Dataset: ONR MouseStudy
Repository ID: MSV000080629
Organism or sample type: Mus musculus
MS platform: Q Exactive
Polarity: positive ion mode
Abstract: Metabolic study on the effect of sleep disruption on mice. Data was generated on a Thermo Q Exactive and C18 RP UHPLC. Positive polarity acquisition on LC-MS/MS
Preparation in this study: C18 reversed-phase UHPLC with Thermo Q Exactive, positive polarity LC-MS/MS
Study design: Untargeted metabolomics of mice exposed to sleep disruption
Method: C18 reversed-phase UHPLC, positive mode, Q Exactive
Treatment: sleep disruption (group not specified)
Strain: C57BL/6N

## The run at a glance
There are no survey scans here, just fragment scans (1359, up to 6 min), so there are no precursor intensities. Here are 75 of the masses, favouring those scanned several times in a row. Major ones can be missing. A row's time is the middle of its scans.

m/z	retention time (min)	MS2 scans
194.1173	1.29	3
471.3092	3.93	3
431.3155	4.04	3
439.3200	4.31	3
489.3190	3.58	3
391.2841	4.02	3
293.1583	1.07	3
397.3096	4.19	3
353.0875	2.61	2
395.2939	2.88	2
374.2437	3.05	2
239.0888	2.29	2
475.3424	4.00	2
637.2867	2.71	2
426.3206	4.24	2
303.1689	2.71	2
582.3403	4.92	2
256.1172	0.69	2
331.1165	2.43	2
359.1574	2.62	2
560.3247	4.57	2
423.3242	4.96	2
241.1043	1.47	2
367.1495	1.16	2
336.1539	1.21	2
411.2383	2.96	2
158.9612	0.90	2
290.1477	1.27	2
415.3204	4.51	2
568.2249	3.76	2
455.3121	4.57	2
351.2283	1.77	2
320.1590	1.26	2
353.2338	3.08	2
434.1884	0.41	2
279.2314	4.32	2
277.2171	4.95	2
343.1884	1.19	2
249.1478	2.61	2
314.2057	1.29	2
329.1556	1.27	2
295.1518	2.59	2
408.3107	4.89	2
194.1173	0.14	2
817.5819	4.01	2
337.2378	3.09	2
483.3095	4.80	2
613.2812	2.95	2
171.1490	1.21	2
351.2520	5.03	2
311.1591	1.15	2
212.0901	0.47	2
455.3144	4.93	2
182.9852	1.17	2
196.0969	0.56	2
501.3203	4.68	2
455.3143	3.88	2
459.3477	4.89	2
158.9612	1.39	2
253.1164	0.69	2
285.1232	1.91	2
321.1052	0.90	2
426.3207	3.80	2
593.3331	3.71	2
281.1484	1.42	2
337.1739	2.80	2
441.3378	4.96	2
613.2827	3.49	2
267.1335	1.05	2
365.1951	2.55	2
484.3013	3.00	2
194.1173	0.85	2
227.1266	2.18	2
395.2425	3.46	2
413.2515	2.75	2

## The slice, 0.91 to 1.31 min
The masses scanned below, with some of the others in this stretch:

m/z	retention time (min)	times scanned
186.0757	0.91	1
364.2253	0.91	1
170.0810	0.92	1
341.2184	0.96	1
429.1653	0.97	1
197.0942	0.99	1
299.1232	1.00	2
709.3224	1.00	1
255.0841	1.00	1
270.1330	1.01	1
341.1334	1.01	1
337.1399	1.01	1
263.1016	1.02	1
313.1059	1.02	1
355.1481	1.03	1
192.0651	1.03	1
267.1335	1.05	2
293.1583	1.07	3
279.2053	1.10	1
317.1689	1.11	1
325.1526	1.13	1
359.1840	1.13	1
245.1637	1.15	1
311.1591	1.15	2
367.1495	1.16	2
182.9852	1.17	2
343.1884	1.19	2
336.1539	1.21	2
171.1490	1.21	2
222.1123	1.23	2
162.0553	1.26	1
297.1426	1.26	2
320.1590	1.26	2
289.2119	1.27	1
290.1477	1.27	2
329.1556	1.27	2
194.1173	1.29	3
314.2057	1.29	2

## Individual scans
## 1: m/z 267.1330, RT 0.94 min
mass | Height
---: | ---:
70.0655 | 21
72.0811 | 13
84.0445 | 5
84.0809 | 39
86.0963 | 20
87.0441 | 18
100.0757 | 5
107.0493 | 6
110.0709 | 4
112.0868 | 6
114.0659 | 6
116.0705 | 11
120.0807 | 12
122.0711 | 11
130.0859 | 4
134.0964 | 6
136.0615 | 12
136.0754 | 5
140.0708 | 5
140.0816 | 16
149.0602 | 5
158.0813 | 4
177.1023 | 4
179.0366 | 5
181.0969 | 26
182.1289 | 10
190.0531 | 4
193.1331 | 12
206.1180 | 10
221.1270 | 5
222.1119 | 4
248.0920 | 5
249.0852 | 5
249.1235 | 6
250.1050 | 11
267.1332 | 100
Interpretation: Likely formula C13H18N2O4 ([M+H]+, ion C13H19N2O4+). This scan alone may not settle the call.
Fragment ions:
- 267.1332 = precursor
- 249.1235 = C13H17N2O3+ loss of H2O
- 222.1119 = C12H16NO3+ loss of CH3NO
- 221.1270 = C12H17N2O2+ loss of CH2O2
- 206.1180 = C12H16NO2+ loss of CH3NO2
- 193.1331 = C11H17N2O+ loss of C2H2O3
- 181.0969 = C9H13N2O2+ loss of C4H6O2
- 177.1023 = C10H13N2O+ loss of C3H6O3
- 158.0813 = C7H12NO3+
- 149.0602 = C9H9O2+
- 140.0708 = C7H10NO2+
- 136.0754 = C8H10NO+
- 136.0615 = C4H10NO4+
- 134.0964 = C9H12N+
- 130.0859 = C6H12NO2+
- 120.0807 = C8H10N+
- 116.0705 = C5H10NO2+
- 107.0493 = C7H7O+
- 100.0757 = C5H10NO+
- 87.0441 = C4H7O2+
- 86.0963 = C5H12N+
- 84.0809 = C5H10N+
- 84.0445 = C4H6NO+
- 72.0811 = C4H10N+
- 70.0655 = C4H8N+

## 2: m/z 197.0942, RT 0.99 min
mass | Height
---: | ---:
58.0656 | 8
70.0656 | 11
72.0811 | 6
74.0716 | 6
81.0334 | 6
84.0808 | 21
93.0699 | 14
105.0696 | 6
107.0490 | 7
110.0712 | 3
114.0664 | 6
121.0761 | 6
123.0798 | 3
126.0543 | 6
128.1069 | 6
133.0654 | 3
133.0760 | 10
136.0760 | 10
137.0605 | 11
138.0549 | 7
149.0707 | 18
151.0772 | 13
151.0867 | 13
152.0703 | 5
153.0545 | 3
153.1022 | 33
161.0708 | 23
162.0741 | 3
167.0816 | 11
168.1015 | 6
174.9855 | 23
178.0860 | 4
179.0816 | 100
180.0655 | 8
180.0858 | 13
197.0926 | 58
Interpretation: By mass alone: 133.0760 C8H9N2+, 121.0761 C7H9N2+, 105.0696 C8H9+, 93.0699 C7H9+, 72.0811 C4H10N+, 70.0656 C4H8N+, 58.0656 C3H8N+. No formula scored well. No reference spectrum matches.

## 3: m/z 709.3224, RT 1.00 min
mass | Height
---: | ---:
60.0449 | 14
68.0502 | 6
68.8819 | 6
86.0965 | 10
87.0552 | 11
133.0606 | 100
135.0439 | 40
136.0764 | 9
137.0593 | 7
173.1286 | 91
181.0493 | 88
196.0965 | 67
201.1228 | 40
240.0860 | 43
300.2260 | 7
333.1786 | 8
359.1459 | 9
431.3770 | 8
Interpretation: By mass alone: 136.0764 C8H10NO+, 87.0552 C3H7N2O+, 86.0965 C5H12N+, 68.0502 C4H6N+, 60.0449 C2H6NO+. No formula scored well. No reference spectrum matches.

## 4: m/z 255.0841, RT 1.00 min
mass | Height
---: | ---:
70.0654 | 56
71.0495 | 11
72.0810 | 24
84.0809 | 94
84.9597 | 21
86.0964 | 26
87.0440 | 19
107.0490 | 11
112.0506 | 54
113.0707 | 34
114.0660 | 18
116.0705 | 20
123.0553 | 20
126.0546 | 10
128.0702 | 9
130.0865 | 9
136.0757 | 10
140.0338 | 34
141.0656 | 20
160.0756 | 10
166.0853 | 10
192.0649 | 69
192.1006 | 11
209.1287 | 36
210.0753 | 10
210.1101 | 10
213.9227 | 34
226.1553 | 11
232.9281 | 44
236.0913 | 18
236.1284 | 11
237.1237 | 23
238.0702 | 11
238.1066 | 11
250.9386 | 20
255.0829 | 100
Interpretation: Mass differences fit C2H8NO4P to 114.0660. By mass alone: 116.0705 C5H10NO2+, 113.0707 C5H9N2O+, 87.0440 C4H7O2+, 84.0809 C5H10N+, 72.0810 C4H10N+, 71.0495 C4H7O+, 70.0654 C4H8N+. Often a marker: 84.0809 (lysine or pipecolate immonium), 70.0654 (proline immonium); isomers are possible. No formula scored well. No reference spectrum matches.

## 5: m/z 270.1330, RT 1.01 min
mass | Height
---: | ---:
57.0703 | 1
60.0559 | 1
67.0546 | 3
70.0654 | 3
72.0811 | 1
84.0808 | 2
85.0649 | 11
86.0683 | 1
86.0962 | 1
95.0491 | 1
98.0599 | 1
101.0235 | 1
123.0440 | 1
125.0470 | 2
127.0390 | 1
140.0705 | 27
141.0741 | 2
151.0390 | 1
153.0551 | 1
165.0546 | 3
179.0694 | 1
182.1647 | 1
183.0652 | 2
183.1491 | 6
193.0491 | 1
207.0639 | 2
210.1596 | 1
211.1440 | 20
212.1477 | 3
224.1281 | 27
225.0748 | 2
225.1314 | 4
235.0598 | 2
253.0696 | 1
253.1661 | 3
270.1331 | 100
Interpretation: Mass differences fit CH2O2 to 224.1281, C8H13NO5 to 67.0546. By mass alone: 84.0808 C5H10N+, 70.0654 C4H8N+, 67.0546 C5H7+. No formula scored well. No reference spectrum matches.

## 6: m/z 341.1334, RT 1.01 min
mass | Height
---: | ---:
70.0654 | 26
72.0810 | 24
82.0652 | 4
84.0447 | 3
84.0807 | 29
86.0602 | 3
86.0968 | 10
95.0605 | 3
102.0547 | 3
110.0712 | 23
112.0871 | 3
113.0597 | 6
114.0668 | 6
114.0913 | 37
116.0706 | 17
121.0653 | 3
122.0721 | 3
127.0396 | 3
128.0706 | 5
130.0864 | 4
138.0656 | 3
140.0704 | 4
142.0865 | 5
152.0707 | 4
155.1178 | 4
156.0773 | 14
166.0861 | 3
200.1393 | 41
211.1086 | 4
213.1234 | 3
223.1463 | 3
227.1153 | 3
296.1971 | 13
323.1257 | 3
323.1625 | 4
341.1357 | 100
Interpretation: Tentative formulas, best first: C15H21N2O7+ 0.62; C9H22N6O6P+ 0.12. The first would be C15H20N2O7 as [M+H]+. Under C15H21N2O7+: fragments: 323.1257 C15H19N2O6+, 213.1234 C10H17N2O3+, 211.1086 C10H15N2O3+, 166.0861 C9H12NO2+, 155.1178 C8H15N2O+, 152.0707 C8H10NO2+, 142.0865 C7H12NO2+, 140.0704 C7H10NO2+, 130.0864 C6H12NO2+, 128.0706 C6H10NO2+, 127.0396 C6H7O3+, 121.0653 C8H9O+, 116.0706 C5H10NO2+, 114.0913 C6H12NO+, 113.0597 C6H9O2+, 102.0547 C4H8NO2+, 95.0605 C5H7N2+, 86.0968 C5H12N+, 86.0602 C4H8NO+, 84.0807 C5H10N+, 84.0447 C4H6NO+, 82.0652 C5H8N+, 72.0810 C4H10N+, 70.0654 C4H8N+. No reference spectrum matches.

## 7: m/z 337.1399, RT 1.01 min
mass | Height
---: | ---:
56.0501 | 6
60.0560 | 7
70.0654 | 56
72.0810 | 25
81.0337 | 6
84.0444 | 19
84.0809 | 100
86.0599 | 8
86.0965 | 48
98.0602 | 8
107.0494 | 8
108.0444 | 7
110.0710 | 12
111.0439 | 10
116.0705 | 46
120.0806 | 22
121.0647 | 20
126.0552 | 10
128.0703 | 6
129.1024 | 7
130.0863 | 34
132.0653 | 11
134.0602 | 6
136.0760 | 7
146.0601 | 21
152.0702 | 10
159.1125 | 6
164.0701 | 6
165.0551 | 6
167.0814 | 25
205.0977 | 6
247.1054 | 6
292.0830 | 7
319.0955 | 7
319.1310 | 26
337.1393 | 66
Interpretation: Likely formula C16H20N2O6 ([M+H]+, ion C16H21N2O6+). This scan alone may not settle the call.
Fragment ions:
- 337.1393 = precursor
- 319.1310 = C16H19N2O5+ loss of H2O
- 292.0830 = C14H14NO6+ loss of C2H7N
- 205.0977 = C11H13N2O2+
- 167.0814 = C8H11N2O2+
- 165.0551 = C9H9O3+
- 164.0701 = C9H10NO2+
- 159.1125 = C7H15N2O2+
- 152.0702 = C8H10NO2+
- 146.0601 = C9H8NO+
- 136.0760 = C8H10NO+
- 134.0602 = C8H8NO+
- 132.0653 = C5H10NO3+
- 130.0863 = C6H12NO2+
- 129.1024 = C6H13N2O+
- 128.0703 = C6H10NO2+
- 126.0552 = C6H8NO2+
- 121.0647 = C8H9O+
- 120.0806 = C8H10N+
- 116.0705 = C5H10NO2+
- 111.0439 = C6H7O2+
- 108.0444 = C6H6NO+
- 107.0494 = C7H7O+
- 98.0602 = C5H8NO+
- 86.0965 = C5H12N+
- 86.0599 = C4H8NO+
- 84.0809 = C5H10N+
- 84.0444 = C4H6NO+
- 81.0337 = C5H5O+
- 72.0810 = C4H10N+
- 70.0654 = C4H8N+
- 56.0501 = C3H6N+

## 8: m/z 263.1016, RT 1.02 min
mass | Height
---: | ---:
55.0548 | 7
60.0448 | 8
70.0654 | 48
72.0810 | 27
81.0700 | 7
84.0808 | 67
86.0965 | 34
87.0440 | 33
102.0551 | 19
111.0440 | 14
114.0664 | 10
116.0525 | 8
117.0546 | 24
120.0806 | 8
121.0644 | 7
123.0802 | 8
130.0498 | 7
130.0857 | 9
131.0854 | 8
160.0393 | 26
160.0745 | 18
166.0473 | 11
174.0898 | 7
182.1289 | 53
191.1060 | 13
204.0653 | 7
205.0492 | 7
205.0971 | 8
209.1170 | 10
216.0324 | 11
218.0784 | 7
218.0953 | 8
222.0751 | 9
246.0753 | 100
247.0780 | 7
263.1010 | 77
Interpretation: Best ion formula, uncertain: C13H15N2O4+. This scan alone may not settle the call.
Chance of each structure for C13H14N2O4 [M+H]+:
- 2-(1H-indol-3-ylmethylamino)butanedioic acid, O=C(O)CC(NCc1c[nH]c2ccccc12)C(=O)O: 0.09
- O=C(O)CC1NC(=O)C(Cc2ccccc2)NC1=O: 0.05
- O=C(O)CC(=O)NCCc1c[nH]c2ccc(O)cc12 (in silico): 0.03
- other: 0.83
Fragment ions:
- 263.1010 = precursor
- 246.0753 = C13H12NO4+ loss of NH3
- 222.0751 = C11H12NO4+ loss of C2H3N
- 205.0971 = C11H13N2O2+ loss of C2H2O2
- 205.0492 = C11H9O4+ loss of C2H6N2
- 204.0653 = C11H10NO3+ loss of C2H5NO
- 191.1060 = C12H15O2+ loss of CN2O2
- 160.0393 = C9H6NO2+
- 131.0854 = C10H11+
- 130.0498 = C5H8NO3+
- 123.0802 = C8H11O+
- 121.0644 = C8H9O+
- 120.0806 = C8H10N+
- 117.0546 = C5H9O3+
- 111.0440 = C6H7O2+
- 102.0551 = C4H8NO2+
- 87.0440 = C4H7O2+
- 84.0808 = C5H10N+
- 81.0700 = C6H9+
- 72.0810 = C4H10N+
- 70.0654 = C4H8N+
- 60.0448 = C2H6NO+
- 55.0548 = C4H7+

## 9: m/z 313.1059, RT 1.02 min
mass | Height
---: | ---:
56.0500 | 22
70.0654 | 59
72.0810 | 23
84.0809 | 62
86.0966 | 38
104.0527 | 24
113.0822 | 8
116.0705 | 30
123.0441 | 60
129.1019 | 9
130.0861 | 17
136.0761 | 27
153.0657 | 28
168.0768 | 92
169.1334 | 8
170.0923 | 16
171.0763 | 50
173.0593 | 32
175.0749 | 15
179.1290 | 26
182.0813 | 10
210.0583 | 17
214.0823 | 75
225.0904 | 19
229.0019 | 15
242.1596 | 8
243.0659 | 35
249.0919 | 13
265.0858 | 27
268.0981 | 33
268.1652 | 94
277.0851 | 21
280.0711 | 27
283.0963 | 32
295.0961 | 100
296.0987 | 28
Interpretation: Mass differences fit H2O to 295.0961, CH2O to 283.0963, 2 H2O to 277.0851. By mass alone: 136.0761 C8H10NO+, 116.0705 C5H10NO2+, 86.0966 C5H12N+, 84.0809 C5H10N+, 72.0810 C4H10N+, 70.0654 C4H8N+, 56.0500 C3H6N+. Often a marker: 136.0761 (tyrosine immonium), 86.0966 (leucine or isoleucine immonium), 84.0809 (lysine or pipecolate immonium); isomers are possible. No formula scored well. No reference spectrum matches.

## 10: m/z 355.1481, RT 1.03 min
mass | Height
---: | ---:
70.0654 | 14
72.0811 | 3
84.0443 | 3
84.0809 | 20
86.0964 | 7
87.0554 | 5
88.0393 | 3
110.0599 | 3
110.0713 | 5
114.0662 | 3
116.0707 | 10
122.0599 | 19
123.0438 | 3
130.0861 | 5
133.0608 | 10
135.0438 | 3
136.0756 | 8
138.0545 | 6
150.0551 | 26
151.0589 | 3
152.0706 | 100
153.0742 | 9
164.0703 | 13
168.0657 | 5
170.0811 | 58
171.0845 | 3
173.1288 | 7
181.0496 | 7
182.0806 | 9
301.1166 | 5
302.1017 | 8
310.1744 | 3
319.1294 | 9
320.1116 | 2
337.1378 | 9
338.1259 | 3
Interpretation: Likely formula C16H22N2O7 ([M+H]+, ion C16H23N2O7+).
Fragment ions:
- 337.1378 = C16H21N2O6+ loss of H2O
- 319.1294 = C16H19N2O5+ loss of 2 H2O
- 302.1017 = C16H16NO5+ loss of 2 H2O + NH3
- 301.1166 = C16H17N2O4+ loss of 3 H2O
- 182.0806 = C9H12NO3+
- 181.0496 = C9H9O4+
- 173.1288 = C8H17N2O2+
- 170.0811 = C8H12NO3+
- 168.0657 = C8H10NO3+
- 164.0703 = C9H10NO2+
- 152.0706 = C8H10NO2+
- 150.0551 = C8H8NO2+
- 138.0545 = C7H8NO2+
- 136.0756 = C8H10NO+
- 133.0608 = C4H9N2O3+
- 130.0861 = C6H12NO2+
- 122.0599 = C7H8NO+
- 116.0707 = C5H10NO2+
- 87.0554 = C3H7N2O+
- 86.0964 = C5H12N+
- 84.0809 = C5H10N+
- 70.0654 = C4H8N+

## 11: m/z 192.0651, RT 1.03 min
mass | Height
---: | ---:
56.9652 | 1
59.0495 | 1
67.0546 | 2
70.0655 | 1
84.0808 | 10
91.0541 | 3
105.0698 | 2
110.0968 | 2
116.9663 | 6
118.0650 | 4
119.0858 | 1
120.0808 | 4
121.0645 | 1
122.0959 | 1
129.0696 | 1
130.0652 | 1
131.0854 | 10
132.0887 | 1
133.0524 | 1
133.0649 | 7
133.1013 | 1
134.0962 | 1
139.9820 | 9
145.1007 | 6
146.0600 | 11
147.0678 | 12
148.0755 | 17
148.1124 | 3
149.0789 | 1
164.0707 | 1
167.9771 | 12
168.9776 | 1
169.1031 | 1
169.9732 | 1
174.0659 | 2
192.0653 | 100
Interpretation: Likely formula C10H9NO3 ([M+H]+, ion C10H10NO3+).
Fragment ions:
- 192.0653 = precursor
- 164.0707 = C9H10NO2+ loss of CO
- 148.0755 = C9H10NO+ loss of CO2
- 147.0678 = C9H9NO+•
- 146.0600 = C9H8NO+ loss of CH2O2
- 133.0649 = C9H9O+ loss of CHNO2
- 130.0652 = C9H8N+ loss of CH2O3
- 121.0645 = C8H9O+ loss of C2HNO2
- 120.0808 = C8H10N+ loss of C2O3
- 118.0650 = C8H8N+ loss of C2H2O3
- 105.0698 = C8H9+ loss of C2HNO3
- 91.0541 = C7H7+
- 67.0546 = C5H7+

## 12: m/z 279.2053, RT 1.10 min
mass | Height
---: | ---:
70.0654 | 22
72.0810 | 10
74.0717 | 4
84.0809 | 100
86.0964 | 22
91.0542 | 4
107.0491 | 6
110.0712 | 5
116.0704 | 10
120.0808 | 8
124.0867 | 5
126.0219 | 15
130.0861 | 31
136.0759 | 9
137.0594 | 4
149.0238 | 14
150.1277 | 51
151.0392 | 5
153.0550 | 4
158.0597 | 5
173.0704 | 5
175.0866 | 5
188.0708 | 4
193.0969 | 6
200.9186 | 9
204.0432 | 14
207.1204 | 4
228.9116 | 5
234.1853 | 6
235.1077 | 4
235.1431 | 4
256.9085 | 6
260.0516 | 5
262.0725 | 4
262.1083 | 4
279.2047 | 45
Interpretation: By mass alone: 150.1277 C10H16N+, 120.0808 C8H10N+, 116.0704 C5H10NO2+, 86.0964 C5H12N+, 84.0809 C5H10N+, 72.0810 C4H10N+, 70.0654 C4H8N+. Often a marker: 86.0964 (leucine or isoleucine immonium), 84.0809 (lysine or pipecolate immonium), 70.0654 (proline immonium); isomers are possible. Tentative formulas, best first: C16H27N2O2+ 0.13. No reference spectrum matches.

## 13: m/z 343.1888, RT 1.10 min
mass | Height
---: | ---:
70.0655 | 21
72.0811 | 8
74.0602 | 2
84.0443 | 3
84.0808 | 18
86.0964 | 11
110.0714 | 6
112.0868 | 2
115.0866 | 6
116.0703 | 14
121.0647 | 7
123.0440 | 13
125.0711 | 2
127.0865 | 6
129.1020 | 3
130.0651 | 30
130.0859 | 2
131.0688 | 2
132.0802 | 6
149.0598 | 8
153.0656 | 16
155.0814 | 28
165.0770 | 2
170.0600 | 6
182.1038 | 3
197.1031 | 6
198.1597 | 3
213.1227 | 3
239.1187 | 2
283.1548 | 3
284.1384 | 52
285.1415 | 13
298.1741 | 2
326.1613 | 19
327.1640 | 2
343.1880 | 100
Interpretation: Likely formula C17H22N6O2 ([M+H]+, ion C17H23N6O2+).
Chance of each structure for C17H22N6O2 [M+H]+:
- NC(N)=NCCCC1NC(=O)C(Cc2c[nH]c3ccccc23)NC1=O: 0.50
- other: 0.50
Fragment ions:
- 343.1880 = precursor
- 326.1613 = C17H20N5O2+ loss of NH3
- 284.1384 = C16H18N3O2+ loss of CH5N3
- 283.1548 = C16H19N4O+ loss of CH4N2O
- 197.1031 = C8H13N4O2+
- 182.1038 = C7H12N5O+
- 170.0600 = C11H8NO+
- 155.0814 = C7H11N2O2+
- 153.0656 = C7H9N2O2+
- 149.0598 = C9H9O2+
- 132.0802 = C9H10N+
- 130.0859 = C6H12NO2+
- 130.0651 = C9H8N+
- 129.1020 = C6H13N2O+
- 127.0865 = C6H11N2O+
- 125.0711 = C6H9N2O+
- 123.0440 = C7H7O2+
- 121.0647 = C8H9O+
- 116.0703 = C5H10NO2+
- 115.0866 = C5H11N2O+
- 110.0714 = C5H8N3+
- 86.0964 = C5H12N+
- 84.0808 = C5H10N+
- 84.0443 = C4H6NO+
- 72.0811 = C4H10N+
- 70.0655 = C4H8N+

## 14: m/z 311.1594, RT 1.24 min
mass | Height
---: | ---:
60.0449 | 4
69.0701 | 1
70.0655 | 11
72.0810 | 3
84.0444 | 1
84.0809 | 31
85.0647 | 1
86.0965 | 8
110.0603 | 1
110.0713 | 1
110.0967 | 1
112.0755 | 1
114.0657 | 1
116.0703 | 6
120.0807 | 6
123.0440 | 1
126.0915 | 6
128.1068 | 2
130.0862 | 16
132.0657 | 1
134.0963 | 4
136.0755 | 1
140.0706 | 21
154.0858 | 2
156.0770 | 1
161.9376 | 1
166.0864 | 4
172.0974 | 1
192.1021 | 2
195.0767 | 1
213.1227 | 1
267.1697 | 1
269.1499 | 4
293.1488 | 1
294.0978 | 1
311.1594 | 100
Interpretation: Likely formula C15H22N2O5 ([M+H]+, ion C15H23N2O5+).
Fragment ions:
- 311.1594 = precursor
- 269.1499 = C13H21N2O4+ loss of C2H2O
- 213.1227 = C10H17N2O3+ loss of C5H6O2
- 192.1021 = C11H14NO2+
- 172.0974 = C8H14NO3+
- 166.0864 = C9H12NO2+
- 154.0858 = C8H12NO2+
- 140.0706 = C7H10NO2+
- 136.0755 = C8H10NO+
- 134.0963 = C9H12N+
- 132.0657 = C5H10NO3+
- 130.0862 = C6H12NO2+
- 128.1068 = C7H14NO+
- 126.0915 = C7H12NO+
- 123.0440 = C7H7O2+
- 120.0807 = C8H10N+
- 116.0703 = C5H10NO2+
- 110.0967 = C7H12N+
- 86.0965 = C5H12N+
- 85.0647 = C5H9O+
- 84.0809 = C5H10N+
- 72.0810 = C4H10N+
- 70.0655 = C4H8N+
- 60.0449 = C2H6NO+

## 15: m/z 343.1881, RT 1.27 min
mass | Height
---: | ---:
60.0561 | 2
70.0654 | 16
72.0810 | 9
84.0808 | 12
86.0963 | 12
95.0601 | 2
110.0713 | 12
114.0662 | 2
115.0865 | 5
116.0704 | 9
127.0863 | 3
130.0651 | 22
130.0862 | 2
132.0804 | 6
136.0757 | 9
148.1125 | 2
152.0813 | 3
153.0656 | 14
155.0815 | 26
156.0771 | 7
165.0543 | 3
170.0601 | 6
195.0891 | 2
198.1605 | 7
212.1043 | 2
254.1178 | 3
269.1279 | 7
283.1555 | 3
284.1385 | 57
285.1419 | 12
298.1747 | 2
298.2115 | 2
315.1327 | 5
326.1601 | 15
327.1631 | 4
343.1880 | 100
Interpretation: Likely formula C17H22N6O2 ([M+H]+, ion C17H23N6O2+).
Chance of each structure for C17H22N6O2 [M+H]+:
- NC(N)=NCCCC1NC(=O)C(Cc2c[nH]c3ccccc23)NC1=O: 0.55
- other: 0.45
Fragment ions:
- 343.1880 = precursor
- 326.1601 = C17H20N5O2+ loss of NH3
- 284.1385 = C16H18N3O2+ loss of CH5N3
- 283.1555 = C16H19N4O+ loss of CH4N2O
- 170.0601 = C11H8NO+
- 156.0771 = C6H10N3O2+
- 155.0815 = C7H11N2O2+
- 153.0656 = C7H9N2O2+
- 152.0813 = C7H10N3O+
- 136.0757 = C8H10NO+
- 132.0804 = C9H10N+
- 130.0651 = C9H8N+
- 127.0863 = C6H11N2O+
- 116.0704 = C5H10NO2+
- 115.0865 = C5H11N2O+
- 110.0713 = C5H8N3+
- 86.0963 = C5H12N+
- 84.0808 = C5H10N+
- 72.0810 = C4H10N+
- 70.0654 = C4H8N+

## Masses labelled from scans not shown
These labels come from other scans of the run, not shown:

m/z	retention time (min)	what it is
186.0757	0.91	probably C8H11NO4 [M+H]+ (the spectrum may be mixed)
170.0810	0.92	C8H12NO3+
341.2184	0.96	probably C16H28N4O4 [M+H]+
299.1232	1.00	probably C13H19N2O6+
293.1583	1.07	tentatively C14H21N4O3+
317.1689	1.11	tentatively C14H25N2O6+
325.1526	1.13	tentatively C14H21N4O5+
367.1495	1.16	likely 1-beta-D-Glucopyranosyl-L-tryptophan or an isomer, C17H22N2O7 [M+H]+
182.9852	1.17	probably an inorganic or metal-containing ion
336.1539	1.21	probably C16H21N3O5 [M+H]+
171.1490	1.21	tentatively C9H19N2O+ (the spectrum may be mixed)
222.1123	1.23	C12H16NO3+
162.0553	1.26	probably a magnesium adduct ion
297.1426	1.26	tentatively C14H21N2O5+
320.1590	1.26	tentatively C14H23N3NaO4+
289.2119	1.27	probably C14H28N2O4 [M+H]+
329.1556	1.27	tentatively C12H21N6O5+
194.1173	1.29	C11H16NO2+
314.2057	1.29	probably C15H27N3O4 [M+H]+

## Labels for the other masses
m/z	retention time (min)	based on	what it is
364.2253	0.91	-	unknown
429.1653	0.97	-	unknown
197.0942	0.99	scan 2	unknown
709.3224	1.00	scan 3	unknown
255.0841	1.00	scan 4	unknown
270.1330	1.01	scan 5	unknown
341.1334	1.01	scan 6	unknown
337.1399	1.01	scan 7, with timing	probably [M+H-H2O]+ of the molecule that gives 355.1481 (C16H22N2O7)
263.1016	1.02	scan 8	tentatively C13H15N2O4+
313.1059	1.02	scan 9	unknown
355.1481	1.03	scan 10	probably C16H22N2O7 [M+H]+
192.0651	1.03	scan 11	probably C10H9NO3 [M+H]+
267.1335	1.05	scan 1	probably C13H18N2O4 [M+H]+
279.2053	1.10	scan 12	unknown
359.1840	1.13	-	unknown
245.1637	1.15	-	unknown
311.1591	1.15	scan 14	probably C15H22N2O5 [M+H]+
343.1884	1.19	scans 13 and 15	probably C17H22N6O2 [M+H]+
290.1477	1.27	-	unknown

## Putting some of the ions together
- At 1.03 min, 2 masses probably come from one molecule, C16H22N2O7: 355.1481 [M+H]+ and 337.1399 [M+H-H2O]+.